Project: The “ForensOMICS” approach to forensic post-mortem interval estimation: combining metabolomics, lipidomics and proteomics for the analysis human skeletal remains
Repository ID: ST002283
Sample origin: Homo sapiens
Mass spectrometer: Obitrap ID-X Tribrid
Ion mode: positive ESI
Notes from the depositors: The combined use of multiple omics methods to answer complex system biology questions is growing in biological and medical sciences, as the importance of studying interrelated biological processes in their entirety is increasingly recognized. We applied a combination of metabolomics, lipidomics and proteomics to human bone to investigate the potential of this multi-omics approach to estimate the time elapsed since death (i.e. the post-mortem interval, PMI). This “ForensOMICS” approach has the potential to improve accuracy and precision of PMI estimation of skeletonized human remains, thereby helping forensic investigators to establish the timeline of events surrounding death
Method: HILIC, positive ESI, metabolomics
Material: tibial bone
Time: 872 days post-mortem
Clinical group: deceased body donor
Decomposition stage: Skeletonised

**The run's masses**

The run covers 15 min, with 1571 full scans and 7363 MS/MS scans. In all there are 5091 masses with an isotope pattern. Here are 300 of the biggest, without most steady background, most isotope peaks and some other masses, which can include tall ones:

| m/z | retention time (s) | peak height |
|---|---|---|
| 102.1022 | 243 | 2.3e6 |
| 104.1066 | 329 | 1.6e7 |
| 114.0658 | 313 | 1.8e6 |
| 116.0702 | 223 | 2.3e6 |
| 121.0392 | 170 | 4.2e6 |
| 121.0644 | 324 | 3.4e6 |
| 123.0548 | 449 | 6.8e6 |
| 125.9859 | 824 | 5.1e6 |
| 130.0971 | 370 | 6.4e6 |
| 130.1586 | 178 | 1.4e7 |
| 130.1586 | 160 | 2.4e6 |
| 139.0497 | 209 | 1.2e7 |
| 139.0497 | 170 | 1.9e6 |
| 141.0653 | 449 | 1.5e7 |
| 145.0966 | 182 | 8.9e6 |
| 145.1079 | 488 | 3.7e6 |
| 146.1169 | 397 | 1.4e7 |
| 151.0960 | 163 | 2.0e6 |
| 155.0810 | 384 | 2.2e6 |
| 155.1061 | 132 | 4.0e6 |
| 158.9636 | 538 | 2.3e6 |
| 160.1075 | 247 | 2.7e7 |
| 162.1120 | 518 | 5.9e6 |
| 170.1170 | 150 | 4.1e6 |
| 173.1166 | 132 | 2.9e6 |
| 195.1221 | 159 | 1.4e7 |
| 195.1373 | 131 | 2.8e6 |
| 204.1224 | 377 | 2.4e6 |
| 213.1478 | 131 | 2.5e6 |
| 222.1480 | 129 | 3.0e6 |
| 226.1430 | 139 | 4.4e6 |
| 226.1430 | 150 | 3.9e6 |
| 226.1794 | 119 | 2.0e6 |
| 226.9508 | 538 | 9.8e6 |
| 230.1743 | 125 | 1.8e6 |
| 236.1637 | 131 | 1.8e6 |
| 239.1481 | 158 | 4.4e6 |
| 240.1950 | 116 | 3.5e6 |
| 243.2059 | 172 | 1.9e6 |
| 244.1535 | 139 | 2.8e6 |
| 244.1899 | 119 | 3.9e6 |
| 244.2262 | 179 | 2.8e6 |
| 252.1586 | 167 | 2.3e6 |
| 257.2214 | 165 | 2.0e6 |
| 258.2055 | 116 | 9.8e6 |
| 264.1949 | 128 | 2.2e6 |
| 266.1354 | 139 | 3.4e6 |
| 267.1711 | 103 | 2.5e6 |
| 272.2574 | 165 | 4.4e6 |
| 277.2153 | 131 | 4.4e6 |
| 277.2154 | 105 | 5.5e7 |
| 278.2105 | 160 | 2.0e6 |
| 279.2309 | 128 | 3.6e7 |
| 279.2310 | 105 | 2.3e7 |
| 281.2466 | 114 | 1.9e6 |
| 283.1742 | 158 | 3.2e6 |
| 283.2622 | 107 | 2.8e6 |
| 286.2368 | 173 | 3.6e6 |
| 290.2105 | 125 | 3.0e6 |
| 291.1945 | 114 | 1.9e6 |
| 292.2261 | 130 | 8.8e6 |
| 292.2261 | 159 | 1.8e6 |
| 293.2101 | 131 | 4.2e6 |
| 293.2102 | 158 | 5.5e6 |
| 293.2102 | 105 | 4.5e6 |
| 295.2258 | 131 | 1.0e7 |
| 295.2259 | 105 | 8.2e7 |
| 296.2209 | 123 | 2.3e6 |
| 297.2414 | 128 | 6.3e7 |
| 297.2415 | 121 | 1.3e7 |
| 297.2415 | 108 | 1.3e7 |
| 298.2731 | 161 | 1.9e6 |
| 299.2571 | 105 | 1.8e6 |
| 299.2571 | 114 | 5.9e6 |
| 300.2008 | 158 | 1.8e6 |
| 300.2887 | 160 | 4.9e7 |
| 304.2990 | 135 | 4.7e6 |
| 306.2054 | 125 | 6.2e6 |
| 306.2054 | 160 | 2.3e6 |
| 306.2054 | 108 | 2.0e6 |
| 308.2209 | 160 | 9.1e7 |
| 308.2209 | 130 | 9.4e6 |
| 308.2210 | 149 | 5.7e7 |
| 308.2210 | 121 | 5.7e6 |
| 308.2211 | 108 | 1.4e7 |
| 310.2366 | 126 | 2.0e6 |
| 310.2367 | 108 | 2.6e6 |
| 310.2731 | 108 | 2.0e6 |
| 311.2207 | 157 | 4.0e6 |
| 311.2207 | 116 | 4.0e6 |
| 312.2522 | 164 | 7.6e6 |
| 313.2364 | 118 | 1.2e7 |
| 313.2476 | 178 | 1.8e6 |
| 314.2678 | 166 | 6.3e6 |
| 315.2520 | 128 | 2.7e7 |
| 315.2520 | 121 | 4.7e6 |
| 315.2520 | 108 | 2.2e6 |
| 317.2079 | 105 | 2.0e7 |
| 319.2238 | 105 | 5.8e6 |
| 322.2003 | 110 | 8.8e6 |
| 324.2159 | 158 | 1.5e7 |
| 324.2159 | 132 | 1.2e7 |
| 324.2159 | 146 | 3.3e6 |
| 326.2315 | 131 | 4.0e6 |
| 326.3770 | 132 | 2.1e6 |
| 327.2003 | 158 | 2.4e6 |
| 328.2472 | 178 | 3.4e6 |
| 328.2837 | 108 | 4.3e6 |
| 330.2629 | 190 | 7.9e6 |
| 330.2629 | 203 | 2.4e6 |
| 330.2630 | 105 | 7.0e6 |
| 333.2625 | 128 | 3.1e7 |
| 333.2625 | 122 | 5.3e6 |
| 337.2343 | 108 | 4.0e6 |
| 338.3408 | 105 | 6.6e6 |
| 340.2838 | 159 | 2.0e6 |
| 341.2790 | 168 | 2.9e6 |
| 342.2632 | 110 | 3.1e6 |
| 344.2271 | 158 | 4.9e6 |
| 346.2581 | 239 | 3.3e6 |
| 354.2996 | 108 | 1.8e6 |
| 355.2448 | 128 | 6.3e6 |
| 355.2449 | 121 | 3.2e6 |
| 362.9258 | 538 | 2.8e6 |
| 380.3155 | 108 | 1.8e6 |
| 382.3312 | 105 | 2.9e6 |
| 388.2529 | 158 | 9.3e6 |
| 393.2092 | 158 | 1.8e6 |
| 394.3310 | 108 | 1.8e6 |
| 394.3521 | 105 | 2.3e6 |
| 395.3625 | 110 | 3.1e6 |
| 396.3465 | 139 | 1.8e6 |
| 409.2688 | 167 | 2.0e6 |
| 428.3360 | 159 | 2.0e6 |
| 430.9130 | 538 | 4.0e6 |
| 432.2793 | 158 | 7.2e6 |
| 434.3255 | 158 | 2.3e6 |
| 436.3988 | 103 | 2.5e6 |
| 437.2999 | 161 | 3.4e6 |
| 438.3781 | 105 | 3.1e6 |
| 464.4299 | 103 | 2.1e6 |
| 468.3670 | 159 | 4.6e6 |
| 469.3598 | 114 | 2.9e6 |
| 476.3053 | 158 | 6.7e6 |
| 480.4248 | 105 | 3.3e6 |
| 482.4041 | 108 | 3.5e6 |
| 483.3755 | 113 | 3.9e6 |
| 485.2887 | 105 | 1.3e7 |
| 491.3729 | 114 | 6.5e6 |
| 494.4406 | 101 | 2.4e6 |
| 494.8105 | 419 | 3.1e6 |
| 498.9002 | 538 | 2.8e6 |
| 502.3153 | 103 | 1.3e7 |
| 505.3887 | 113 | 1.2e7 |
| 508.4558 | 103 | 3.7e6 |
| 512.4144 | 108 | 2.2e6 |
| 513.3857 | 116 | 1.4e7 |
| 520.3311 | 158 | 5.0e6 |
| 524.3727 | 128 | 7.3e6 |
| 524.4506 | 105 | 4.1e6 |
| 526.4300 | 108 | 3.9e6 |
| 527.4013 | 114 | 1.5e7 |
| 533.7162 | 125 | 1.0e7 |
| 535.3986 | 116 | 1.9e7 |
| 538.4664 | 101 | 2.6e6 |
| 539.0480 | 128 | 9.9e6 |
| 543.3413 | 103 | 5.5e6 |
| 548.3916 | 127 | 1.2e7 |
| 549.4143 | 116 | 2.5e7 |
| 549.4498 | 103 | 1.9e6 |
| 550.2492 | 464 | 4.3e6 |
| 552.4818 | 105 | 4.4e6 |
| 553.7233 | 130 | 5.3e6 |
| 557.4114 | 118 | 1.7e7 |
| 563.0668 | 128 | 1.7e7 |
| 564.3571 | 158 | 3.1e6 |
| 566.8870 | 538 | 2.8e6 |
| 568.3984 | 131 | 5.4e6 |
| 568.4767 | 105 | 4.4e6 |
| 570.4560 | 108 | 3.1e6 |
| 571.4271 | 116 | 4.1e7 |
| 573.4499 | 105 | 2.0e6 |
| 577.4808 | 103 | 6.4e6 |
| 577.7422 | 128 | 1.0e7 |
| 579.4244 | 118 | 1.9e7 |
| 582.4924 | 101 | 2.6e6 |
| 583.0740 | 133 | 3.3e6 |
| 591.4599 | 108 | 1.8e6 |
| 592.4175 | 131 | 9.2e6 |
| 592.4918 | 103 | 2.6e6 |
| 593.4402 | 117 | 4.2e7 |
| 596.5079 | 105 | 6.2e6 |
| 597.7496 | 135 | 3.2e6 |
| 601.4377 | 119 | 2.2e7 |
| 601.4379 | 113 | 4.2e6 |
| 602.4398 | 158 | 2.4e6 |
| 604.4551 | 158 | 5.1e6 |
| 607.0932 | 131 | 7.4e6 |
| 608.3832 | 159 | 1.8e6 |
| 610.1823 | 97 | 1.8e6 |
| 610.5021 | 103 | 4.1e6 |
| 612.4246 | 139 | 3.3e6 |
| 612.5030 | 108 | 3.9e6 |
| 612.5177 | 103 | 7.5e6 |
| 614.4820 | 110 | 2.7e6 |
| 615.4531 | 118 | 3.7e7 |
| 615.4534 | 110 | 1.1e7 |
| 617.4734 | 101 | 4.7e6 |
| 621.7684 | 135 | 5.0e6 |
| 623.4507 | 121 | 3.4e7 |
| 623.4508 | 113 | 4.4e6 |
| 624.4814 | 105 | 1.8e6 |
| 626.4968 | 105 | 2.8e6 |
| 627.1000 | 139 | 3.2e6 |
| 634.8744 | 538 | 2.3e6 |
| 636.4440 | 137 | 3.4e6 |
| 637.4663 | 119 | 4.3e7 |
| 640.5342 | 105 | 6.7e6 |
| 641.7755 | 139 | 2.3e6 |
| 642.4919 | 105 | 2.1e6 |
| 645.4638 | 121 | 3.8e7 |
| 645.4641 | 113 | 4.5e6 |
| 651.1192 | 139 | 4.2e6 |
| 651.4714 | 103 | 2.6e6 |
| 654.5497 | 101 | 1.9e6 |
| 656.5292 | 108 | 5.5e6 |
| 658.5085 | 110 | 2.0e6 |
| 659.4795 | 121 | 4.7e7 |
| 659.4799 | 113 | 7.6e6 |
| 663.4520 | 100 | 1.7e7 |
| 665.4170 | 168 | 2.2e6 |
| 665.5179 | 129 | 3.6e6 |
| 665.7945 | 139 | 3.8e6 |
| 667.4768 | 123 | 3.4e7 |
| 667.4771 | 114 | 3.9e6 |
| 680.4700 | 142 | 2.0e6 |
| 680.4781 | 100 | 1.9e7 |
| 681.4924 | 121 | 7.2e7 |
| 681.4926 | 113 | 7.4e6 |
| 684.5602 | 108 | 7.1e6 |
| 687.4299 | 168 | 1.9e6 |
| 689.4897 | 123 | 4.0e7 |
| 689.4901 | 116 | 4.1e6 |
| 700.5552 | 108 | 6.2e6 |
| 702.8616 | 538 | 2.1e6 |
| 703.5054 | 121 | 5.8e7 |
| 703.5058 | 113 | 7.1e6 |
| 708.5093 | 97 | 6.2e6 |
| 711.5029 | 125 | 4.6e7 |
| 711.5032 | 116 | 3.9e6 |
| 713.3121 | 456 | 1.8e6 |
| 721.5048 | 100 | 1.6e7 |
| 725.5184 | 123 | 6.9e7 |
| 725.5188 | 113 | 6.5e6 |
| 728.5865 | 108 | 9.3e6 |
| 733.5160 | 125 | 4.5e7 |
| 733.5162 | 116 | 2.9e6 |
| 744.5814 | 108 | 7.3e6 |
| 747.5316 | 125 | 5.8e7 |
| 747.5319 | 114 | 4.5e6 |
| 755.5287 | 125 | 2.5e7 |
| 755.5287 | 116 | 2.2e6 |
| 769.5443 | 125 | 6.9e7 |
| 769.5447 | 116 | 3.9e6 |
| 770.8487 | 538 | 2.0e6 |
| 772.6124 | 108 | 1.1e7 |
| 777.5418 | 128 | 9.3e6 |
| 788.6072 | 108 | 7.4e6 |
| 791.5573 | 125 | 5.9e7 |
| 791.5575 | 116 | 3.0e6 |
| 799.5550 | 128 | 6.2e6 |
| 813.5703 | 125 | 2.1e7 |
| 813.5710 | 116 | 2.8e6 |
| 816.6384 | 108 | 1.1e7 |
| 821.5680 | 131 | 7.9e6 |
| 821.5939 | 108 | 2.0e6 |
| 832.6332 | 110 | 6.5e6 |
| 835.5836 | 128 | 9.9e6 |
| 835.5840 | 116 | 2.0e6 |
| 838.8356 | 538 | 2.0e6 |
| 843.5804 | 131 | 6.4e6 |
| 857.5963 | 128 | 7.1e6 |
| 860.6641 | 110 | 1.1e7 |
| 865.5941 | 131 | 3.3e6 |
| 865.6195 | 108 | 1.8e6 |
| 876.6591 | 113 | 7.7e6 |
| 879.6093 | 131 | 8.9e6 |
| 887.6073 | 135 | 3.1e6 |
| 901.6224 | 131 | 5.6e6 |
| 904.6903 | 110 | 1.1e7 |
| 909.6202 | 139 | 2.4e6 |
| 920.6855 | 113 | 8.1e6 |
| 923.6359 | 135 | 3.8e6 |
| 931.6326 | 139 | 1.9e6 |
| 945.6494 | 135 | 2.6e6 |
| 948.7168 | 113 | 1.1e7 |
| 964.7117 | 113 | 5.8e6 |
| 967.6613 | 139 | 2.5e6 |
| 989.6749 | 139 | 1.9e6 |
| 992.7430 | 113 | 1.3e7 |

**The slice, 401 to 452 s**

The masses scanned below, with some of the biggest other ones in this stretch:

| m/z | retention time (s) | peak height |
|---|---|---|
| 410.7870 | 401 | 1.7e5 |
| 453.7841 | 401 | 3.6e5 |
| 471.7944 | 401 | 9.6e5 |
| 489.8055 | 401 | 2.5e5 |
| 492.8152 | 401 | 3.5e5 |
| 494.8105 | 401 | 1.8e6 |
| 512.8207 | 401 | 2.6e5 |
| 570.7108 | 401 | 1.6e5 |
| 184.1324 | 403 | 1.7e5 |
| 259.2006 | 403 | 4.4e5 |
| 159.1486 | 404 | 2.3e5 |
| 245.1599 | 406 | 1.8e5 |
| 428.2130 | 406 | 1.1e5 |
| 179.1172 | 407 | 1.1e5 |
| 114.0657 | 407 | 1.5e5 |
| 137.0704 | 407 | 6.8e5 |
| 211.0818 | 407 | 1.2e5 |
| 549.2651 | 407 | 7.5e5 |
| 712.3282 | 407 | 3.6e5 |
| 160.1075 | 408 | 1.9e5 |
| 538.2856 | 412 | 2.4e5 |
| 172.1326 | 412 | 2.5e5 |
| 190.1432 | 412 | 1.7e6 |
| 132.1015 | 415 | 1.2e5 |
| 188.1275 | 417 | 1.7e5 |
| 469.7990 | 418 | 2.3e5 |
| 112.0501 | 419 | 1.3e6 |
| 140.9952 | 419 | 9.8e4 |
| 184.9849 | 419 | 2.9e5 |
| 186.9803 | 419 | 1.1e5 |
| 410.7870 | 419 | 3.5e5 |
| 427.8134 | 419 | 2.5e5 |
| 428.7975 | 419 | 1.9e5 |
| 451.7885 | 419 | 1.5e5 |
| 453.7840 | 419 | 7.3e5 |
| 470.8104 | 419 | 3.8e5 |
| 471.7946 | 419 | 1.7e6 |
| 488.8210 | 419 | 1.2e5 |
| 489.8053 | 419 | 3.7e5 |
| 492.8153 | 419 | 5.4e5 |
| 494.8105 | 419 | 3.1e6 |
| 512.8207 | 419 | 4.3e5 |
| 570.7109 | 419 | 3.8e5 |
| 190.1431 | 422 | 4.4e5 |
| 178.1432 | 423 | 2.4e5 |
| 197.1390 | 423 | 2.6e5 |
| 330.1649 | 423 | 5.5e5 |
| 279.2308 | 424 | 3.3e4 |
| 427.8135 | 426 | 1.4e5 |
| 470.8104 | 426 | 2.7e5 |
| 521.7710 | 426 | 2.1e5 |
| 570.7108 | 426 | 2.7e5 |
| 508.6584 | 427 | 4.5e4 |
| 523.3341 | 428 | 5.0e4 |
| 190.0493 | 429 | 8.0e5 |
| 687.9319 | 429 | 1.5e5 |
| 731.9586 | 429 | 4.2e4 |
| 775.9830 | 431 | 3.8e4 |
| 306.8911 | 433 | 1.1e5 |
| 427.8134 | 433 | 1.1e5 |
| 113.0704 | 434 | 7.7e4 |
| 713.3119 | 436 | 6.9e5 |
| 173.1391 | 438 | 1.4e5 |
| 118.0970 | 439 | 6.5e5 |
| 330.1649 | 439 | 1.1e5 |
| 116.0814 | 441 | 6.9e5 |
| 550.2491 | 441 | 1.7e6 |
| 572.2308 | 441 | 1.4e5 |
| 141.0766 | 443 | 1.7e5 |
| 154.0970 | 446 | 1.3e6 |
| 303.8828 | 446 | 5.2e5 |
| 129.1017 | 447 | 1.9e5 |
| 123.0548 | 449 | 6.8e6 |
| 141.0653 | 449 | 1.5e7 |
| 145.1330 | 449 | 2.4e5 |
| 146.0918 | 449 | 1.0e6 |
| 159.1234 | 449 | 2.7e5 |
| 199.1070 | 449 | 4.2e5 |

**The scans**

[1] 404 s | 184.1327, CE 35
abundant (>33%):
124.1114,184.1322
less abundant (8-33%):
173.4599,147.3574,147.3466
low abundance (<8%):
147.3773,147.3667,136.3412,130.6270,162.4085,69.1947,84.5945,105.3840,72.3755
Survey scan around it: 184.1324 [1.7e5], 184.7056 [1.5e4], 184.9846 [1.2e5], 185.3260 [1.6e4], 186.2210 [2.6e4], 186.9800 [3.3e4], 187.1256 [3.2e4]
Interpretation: The ion is C10H18NO2+. This scan alone may not settle the call. Estimated probability 0.97.
Fragment ions:
124.1114 C8H14N+ (loss of C2H4O2)
184.1322 C10H18NO2+ precursor

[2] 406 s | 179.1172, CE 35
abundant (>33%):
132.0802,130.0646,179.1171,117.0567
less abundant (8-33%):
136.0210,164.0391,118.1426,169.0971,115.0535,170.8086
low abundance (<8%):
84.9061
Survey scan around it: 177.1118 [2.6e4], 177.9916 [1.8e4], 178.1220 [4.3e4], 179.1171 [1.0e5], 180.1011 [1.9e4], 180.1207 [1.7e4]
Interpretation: The ion is C10H15N2O+. Estimated probability 1.00. Class: Pyridines and derivatives.
Fragment ions:
115.0535 C9H7+
117.0567 C8H7N+•
130.0646 C9H8N+
132.0802 C9H10N+ (loss of CH5NO)
179.1171 C10H15N2O+ precursor

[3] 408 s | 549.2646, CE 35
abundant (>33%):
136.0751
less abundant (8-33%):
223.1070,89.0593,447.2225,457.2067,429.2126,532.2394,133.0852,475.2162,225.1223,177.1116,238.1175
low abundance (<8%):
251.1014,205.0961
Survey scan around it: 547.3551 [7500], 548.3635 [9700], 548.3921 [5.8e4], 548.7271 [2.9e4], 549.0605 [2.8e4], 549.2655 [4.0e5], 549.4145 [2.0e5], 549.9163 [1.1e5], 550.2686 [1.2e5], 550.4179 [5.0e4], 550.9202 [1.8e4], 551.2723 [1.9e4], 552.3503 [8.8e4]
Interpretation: C25H37N6O8+; most likely C25H36N6O8 as [M+H]+. No structure assigned. Estimated probability 0.90. Class: Polypeptides.
Fragment ions:
89.0593 C4H9O2+
133.0852 C6H13O3+
136.0751 C8H10NO+
177.1116 C8H17O4+
205.0961 C11H13N2O2+
223.1070 C11H15N2O3+
225.1223 C11H17N2O3+
238.1175 C11H16N3O3+
251.1014 C12H15N2O4+
447.2225 C22H31N4O6+
457.2067 C23H29N4O6+ (loss of C2H8N2O2)
475.2162 C23H31N4O7+ (loss of C2H6N2O)

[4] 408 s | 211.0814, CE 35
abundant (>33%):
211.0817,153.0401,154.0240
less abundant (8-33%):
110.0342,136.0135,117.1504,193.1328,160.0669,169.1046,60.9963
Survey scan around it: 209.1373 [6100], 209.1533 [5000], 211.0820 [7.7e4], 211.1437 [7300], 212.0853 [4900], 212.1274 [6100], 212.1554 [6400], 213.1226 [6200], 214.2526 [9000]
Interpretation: C8H11N4O3+; most likely C8H10N4O3 as [M+H]+. No structure assigned. Estimated probability 0.96. Class: Imidazopyrimidines.
Fragment ions:
110.0342 C4H4N3O+
153.0401 C5H5N4O2+ (loss of C3H6O)
154.0240 C5H4N3O3+ (loss of C3H7N)
211.0817 C8H11N4O3+ precursor

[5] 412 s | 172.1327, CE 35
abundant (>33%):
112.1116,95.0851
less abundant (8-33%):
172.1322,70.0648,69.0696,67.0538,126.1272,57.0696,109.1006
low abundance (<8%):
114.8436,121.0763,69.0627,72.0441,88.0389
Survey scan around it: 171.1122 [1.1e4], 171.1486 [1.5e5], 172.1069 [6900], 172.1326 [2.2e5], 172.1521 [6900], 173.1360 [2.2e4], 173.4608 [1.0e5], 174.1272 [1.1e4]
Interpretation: The ion is C9H18NO2+. Estimated probability 1.00.
Fragment ions:
57.0696 C4H9+
67.0538 C5H7+
69.0696 C5H9+
70.0648 C4H8N+
72.0441 C3H6NO+
88.0389 C3H6NO2+ (loss of C6H12)
95.0851 C7H11+ (loss of C2H7NO2)
109.1006 C8H13+ (loss of CH5NO2)
112.1116 C7H14N+ (loss of C2H4O2)
126.1272 C8H16N+ (loss of CH2O2)
172.1322 C9H18NO2+ precursor

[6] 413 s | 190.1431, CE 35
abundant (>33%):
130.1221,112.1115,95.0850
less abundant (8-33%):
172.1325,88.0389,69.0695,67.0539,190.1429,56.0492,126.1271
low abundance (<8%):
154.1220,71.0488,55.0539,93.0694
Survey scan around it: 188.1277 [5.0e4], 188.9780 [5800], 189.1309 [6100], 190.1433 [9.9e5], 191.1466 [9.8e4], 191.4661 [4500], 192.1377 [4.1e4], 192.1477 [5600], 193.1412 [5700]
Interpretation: C9H20NO3+; most likely C9H19NO3 as [M+H]+. No structure assigned. Estimated probability 0.97. Class: Carboxylic acids and derivatives.
Candidates for C9H19NO3 [M+H]+, with the chance of each:
CCCCCC(O)C(N)CC(=O)O (in silico) 0.19
CCCCC(O)CC(N)CC(=O)O (in silico) 0.03
none of these 0.78
Fragment ions:
55.0539 C4H7+
56.0492 C3H6N+
67.0539 C5H7+
69.0695 C5H9+
71.0488 C4H7O+
88.0389 C3H6NO2+
93.0694 C7H9+
95.0850 C7H11+
112.1115 C7H14N+ (loss of C2H6O3)
126.1271 C8H16N+ (loss of CH2O2 + H2O)
130.1221 C7H16NO+ (loss of C2H4O2)
154.1220 C9H16NO+ (loss of 2 H2O)
172.1325 C9H18NO2+ (loss of H2O)
190.1429 C9H20NO3+ precursor

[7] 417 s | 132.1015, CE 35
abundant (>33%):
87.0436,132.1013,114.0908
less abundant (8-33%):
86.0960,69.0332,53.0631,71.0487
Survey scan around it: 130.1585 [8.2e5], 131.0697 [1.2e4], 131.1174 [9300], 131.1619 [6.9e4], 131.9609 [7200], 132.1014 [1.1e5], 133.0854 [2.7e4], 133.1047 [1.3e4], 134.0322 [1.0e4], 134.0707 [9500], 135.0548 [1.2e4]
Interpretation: C6H14NO2+; most likely C6H13NO2 as [M+H]+. No structure assigned. Estimated probability 0.99.
Candidates for C6H13NO2 [M+H]+, with the chance of each:
4-(dimethylamino)butanoic acid, CN(C)CCCC(=O)O 0.50
none of these 0.50
Fragment ions:
69.0332 C4H5O+
71.0487 C4H7O+ (loss of C2H7NO)
86.0960 C5H12N+ (loss of CH2O2)
87.0436 C4H7O2+ (loss of C2H7N)
114.0908 C6H12NO+ (loss of H2O)
132.1013 C6H14NO2+ precursor

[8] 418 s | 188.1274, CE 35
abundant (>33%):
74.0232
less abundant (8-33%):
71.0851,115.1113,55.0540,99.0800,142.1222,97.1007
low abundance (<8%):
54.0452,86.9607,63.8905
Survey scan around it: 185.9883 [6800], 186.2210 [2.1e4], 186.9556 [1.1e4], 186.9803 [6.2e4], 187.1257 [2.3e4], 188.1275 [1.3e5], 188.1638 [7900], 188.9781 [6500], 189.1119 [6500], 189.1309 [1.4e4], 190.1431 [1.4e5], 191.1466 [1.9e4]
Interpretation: Tentatively 2-amino-4-oxononanoic acid, CCCCCC(=O)CC(N)C(=O)O (C9H17NO3, [M+H]+). Estimated probability 0.68. Class: Carboxylic acids and derivatives.
Candidates for C9H17NO3 [M+H]+, with the chance of each:
2-amino-4-oxononanoic acid, CCCCCC(=O)CC(N)C(=O)O 0.68
none of these 0.32
Fragment ions:
55.0540 C4H7+
71.0851 C5H11+
74.0232 C2H4NO2+
97.1007 C7H13+ (loss of C2H5NO3)
99.0800 C6H11O+ (loss of C3H7NO2)
115.1113 C7H15O+ (loss of C2H3NO2)
142.1222 C8H16NO+ (loss of CH2O2)

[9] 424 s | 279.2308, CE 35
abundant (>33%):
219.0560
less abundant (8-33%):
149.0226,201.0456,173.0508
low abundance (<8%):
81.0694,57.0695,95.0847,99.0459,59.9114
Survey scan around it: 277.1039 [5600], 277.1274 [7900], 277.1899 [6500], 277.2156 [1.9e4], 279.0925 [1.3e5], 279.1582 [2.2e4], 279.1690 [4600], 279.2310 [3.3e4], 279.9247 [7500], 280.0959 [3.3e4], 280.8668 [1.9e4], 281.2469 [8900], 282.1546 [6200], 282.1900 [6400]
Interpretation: The ion is C18H31O2+. Possibly formed in the source. The spectrum may be mixed.

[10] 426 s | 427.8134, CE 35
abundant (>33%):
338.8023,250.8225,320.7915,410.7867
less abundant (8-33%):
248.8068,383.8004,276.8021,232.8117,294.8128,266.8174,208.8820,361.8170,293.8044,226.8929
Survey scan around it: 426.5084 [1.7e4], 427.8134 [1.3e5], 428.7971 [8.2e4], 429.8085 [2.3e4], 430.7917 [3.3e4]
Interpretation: Likely inorganic or metal-containing ion. Estimated probability 0.80.

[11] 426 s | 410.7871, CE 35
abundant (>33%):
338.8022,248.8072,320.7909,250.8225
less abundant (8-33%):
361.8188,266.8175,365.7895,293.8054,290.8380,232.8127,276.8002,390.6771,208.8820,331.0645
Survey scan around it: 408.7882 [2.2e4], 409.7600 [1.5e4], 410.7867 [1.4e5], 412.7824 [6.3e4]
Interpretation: Likely inorganic or metal-containing ion. Estimated probability 0.80.

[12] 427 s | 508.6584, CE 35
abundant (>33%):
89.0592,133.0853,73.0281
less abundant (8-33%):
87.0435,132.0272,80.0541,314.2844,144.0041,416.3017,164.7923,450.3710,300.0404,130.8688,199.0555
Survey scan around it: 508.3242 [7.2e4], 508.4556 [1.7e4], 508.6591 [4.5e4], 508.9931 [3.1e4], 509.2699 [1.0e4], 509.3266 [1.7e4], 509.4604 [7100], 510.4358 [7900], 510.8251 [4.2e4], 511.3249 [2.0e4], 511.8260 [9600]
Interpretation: No annotation. The spectrum may be mixed.

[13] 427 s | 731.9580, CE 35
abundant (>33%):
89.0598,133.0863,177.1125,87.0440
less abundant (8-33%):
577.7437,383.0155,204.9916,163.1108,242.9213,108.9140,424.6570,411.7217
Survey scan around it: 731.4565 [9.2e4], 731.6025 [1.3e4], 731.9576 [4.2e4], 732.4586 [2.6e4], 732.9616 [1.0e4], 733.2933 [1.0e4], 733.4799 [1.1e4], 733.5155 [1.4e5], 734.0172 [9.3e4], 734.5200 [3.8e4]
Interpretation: Unknown. The spectrum may be mixed.

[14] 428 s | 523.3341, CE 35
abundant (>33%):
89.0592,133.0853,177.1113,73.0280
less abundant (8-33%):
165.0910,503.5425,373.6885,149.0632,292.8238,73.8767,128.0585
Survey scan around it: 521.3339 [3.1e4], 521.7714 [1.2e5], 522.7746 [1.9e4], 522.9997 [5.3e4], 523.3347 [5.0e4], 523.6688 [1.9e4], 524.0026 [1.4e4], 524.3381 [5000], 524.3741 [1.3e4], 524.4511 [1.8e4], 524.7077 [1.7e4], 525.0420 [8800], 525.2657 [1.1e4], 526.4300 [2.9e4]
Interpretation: Tentative formulas, best first: C26H48N2NaO7+, score 0.25. The spectrum may be mixed.

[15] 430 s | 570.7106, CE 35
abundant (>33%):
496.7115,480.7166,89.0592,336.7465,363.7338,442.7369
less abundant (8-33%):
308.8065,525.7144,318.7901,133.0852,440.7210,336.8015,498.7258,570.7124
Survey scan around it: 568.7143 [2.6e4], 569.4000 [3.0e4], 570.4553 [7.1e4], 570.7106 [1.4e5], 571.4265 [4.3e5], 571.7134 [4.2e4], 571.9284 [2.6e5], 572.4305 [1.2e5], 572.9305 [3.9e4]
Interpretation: Likely inorganic or metal-containing ion. Estimated probability 0.80.

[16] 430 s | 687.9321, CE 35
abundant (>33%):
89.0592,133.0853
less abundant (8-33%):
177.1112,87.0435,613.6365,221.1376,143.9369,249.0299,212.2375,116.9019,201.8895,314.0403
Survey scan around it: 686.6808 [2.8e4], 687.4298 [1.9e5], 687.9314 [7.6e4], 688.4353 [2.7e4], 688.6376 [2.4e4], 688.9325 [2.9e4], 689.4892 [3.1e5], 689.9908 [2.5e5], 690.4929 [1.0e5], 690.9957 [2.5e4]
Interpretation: Unknown. The spectrum may be mixed.

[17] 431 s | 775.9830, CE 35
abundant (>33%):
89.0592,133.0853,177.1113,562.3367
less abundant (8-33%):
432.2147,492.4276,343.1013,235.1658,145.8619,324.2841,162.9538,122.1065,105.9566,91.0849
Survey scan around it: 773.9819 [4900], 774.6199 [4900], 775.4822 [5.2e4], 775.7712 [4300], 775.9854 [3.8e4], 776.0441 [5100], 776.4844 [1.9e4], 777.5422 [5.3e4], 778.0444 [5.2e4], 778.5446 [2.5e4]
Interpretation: Not annotated. The spectrum may be mixed.

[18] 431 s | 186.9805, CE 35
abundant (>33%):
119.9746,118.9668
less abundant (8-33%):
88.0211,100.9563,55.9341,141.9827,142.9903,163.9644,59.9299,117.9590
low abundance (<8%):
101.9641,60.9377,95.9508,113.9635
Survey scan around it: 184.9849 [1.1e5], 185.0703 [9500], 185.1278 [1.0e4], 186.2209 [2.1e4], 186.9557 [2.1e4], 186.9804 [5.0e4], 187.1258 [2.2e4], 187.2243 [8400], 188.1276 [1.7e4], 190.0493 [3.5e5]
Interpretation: Likely inorganic or metal-containing ion. Estimated probability 0.80. The spectrum may be mixed.

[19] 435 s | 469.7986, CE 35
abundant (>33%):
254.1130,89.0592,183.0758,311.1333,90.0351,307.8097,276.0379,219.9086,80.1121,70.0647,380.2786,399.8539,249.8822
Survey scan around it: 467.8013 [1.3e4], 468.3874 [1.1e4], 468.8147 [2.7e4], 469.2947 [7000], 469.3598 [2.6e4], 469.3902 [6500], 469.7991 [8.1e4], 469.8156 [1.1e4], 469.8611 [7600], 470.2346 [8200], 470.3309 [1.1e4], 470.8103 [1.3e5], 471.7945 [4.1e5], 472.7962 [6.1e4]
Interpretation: Likely inorganic or metal-containing ion. This scan alone may not settle the call. Estimated probability 0.78.

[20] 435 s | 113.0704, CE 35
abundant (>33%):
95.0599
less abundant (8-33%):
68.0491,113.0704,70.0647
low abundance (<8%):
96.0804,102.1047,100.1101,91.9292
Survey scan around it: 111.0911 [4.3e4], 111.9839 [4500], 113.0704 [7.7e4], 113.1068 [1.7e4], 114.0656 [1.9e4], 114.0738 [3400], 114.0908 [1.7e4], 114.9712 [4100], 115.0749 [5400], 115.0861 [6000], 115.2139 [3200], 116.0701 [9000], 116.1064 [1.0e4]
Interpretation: C5H9N2O+; most likely C5H8N2O as [M+H]+. No structure assigned. This scan alone may not settle the call. Estimated probability 0.91.
Candidates for C5H8N2O [M+H]+, with the chance of each:
OCCc1c[nH]cn1 0.22
none of these 0.78
Fragment ions:
68.0491 C4H6N+ (loss of CH3NO)
70.0647 C4H8N+ (loss of HNCO)
95.0599 C5H7N2+ (loss of H2O)
113.0704 C5H9N2O+ precursor

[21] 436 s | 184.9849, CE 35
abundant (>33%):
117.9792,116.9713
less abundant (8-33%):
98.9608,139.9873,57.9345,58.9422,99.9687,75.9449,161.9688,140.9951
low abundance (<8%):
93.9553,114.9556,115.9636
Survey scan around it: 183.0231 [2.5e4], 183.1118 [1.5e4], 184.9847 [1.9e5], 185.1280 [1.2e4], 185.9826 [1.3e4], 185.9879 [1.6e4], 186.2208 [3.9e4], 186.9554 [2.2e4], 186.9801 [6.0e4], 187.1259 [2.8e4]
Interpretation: Likely inorganic or metal-containing ion. Estimated probability 0.80.

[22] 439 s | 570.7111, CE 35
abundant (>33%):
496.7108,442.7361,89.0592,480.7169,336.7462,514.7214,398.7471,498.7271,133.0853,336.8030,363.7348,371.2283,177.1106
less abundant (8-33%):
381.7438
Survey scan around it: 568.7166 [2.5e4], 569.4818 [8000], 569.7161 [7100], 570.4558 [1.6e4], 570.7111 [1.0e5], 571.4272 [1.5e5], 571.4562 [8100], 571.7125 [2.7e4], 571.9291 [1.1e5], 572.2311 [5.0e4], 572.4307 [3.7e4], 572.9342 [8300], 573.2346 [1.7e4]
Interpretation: Likely inorganic or metal-containing ion. Estimated probability 0.80.

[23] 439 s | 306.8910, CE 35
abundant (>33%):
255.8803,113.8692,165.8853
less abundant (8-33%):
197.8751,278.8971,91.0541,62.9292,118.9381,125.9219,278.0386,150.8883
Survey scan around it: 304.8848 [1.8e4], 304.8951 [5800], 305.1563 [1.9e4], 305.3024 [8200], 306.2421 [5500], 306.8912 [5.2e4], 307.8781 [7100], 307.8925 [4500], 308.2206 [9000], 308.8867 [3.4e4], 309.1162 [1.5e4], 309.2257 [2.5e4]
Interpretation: Likely inorganic or metal-containing ion. Estimated probability 0.80.

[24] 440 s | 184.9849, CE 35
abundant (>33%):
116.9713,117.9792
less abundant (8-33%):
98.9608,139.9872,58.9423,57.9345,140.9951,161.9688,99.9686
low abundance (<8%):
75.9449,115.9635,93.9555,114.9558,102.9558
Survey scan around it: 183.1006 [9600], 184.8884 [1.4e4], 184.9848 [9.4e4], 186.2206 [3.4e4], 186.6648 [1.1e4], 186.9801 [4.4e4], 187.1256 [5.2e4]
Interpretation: Likely inorganic or metal-containing ion. Estimated probability 0.80.

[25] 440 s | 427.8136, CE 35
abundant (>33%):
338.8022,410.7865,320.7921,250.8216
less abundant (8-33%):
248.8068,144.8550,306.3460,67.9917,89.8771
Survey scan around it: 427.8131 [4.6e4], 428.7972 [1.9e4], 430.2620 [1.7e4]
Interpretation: Likely inorganic or metal-containing ion. Estimated probability 0.80.

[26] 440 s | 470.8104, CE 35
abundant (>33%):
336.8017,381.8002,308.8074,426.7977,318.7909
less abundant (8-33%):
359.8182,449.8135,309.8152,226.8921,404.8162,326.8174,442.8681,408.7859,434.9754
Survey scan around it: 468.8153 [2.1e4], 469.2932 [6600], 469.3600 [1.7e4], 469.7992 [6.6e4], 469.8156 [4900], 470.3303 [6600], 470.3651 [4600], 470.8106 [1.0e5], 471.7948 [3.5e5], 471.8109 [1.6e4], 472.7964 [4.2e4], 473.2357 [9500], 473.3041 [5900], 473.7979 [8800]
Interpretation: Likely inorganic or metal-containing ion. Estimated probability 0.80.

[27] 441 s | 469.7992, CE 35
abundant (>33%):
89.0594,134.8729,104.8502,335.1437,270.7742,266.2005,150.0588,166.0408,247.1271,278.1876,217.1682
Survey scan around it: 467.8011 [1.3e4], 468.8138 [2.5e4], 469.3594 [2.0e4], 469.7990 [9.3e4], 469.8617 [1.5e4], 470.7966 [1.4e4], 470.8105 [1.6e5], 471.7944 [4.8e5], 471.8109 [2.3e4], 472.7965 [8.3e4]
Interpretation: Likely inorganic or metal-containing ion. This scan alone may not settle the call. Estimated probability 0.78.

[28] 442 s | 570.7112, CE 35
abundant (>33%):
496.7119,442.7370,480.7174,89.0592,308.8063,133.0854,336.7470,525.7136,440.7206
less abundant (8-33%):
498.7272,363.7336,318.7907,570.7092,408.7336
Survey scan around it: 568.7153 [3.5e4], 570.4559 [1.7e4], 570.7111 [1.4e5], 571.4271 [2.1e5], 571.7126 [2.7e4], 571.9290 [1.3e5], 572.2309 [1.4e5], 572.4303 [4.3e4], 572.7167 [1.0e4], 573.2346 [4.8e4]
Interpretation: Likely inorganic or metal-containing ion. Estimated probability 0.80.

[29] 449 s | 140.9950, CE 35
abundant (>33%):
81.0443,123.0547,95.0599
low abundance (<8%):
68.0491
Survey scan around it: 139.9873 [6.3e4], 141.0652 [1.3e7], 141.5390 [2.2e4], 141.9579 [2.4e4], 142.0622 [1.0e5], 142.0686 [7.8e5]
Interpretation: Likely inorganic or metal-containing ion. This scan alone may not settle the call. Estimated probability 0.71. The spectrum may be mixed.

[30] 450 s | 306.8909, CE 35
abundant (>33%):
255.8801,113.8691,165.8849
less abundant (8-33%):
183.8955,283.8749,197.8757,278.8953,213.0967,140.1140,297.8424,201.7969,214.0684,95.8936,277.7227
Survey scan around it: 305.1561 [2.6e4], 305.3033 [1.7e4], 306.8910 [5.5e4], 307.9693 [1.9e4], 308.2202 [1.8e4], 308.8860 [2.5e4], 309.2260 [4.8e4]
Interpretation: Likely inorganic or metal-containing ion. Estimated probability 0.80.

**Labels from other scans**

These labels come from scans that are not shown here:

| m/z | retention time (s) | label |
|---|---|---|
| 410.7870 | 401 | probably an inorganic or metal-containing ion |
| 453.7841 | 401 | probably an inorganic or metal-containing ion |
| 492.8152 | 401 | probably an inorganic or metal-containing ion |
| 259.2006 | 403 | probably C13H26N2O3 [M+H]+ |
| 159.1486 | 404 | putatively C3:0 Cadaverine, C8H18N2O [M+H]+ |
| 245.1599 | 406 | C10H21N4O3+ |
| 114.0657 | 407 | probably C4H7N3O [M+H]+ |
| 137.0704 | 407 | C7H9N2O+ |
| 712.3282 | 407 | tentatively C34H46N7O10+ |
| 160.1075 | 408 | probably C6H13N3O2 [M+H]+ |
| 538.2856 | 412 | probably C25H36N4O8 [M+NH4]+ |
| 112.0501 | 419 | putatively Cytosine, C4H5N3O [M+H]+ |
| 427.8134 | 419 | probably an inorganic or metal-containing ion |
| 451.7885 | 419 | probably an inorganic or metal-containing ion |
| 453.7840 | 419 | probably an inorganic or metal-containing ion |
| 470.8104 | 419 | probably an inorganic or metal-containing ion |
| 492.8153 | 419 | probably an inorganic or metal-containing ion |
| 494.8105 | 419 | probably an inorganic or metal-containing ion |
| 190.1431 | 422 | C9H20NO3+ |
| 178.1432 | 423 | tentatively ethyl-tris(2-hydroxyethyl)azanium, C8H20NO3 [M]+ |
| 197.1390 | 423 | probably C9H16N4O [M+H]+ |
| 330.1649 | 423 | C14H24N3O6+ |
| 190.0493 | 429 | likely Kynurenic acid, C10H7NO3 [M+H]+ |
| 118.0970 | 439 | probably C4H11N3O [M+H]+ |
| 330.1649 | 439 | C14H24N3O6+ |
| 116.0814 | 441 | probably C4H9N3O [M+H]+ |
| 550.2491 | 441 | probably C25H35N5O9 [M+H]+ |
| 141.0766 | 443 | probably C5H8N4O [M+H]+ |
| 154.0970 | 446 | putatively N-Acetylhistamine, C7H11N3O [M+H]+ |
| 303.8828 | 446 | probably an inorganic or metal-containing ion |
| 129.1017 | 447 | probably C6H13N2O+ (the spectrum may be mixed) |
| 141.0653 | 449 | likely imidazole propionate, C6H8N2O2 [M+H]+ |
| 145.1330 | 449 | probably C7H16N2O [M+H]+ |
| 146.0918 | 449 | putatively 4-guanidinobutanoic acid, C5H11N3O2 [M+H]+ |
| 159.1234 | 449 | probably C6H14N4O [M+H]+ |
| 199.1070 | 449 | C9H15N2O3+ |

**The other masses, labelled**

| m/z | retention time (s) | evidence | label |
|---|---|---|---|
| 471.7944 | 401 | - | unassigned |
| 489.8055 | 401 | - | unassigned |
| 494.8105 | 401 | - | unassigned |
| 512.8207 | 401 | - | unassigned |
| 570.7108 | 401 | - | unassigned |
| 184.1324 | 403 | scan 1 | probably C10H18NO2+ |
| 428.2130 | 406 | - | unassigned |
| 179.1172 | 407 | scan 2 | C10H15N2O+ |
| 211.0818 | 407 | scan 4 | probably C8H10N4O3 [M+H]+ |
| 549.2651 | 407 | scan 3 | probably C25H36N6O8 [M+H]+ |
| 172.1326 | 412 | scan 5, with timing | probably [M+H-H2O]+ of the molecule that gives 190.1432 (C9H19NO3) |
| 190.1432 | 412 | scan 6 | probably C9H19NO3 [M+H]+ |
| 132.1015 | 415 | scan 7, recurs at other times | probably C6H13NO2 [M+H]+ (perhaps background, or a peak's tail) |
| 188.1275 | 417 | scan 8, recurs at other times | tentatively 2-amino-4-oxononanoic acid, C9H17NO3 [M+H]+ (perhaps background, or a peak's tail) |
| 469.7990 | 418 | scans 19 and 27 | probably an inorganic or metal-containing ion |
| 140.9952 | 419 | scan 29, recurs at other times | probably an inorganic or metal-containing ion (perhaps background, or a peak's tail) |
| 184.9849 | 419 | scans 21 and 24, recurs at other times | probably an inorganic or metal-containing ion (perhaps background, or a peak's tail) |
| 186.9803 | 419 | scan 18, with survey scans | probably an isotope peak of 184.9849 |
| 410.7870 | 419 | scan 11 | probably an inorganic or metal-containing ion |
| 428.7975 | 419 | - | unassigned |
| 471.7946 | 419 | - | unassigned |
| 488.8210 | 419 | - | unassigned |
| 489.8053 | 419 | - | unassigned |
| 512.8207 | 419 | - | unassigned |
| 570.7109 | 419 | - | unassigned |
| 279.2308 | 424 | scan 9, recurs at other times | probably C18H31O2+ (the spectrum may be mixed) (perhaps background, or a peak's tail) |
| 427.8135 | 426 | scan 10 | probably an inorganic or metal-containing ion |
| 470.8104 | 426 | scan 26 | probably an inorganic or metal-containing ion |
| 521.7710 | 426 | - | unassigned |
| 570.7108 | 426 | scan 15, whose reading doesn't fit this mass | unassigned |
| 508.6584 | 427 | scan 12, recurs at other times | unassigned (perhaps background, or a peak's tail) |
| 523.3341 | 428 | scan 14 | unassigned |
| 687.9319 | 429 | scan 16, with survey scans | probably an isotope peak of 687.4300 |
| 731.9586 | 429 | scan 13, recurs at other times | unassigned (perhaps background, or a peak's tail) |
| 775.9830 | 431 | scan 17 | unassigned |
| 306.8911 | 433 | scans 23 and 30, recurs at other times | probably an inorganic or metal-containing ion (perhaps background, or a peak's tail) |
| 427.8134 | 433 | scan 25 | probably an inorganic or metal-containing ion |
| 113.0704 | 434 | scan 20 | probably C5H8N2O [M+H]+ |
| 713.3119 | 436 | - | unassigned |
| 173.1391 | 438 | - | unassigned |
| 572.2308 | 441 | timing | probably [M+Na]+ of the molecule that gives 550.2491 (C25H35N5O9) |
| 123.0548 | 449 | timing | probably [M+H-H2O]+ of the molecule that gives 141.0653 (likely imidazole propionate) |

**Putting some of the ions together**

- At 412 s, 2 masses probably come from one molecule, C9H19NO3: 190.1432 [M+H]+ and 172.1326 [M+H-H2O]+.
- At 441 s, 2 masses probably come from one molecule, C25H35N5O9: 550.2491 [M+H]+ and 572.2308 [M+Na]+.
- At 449 s, 2 masses probably come from one molecule, likely imidazole propionate (C6H8N2O2): 141.0653 [M+H]+ and 123.0548 [M+H-H2O]+.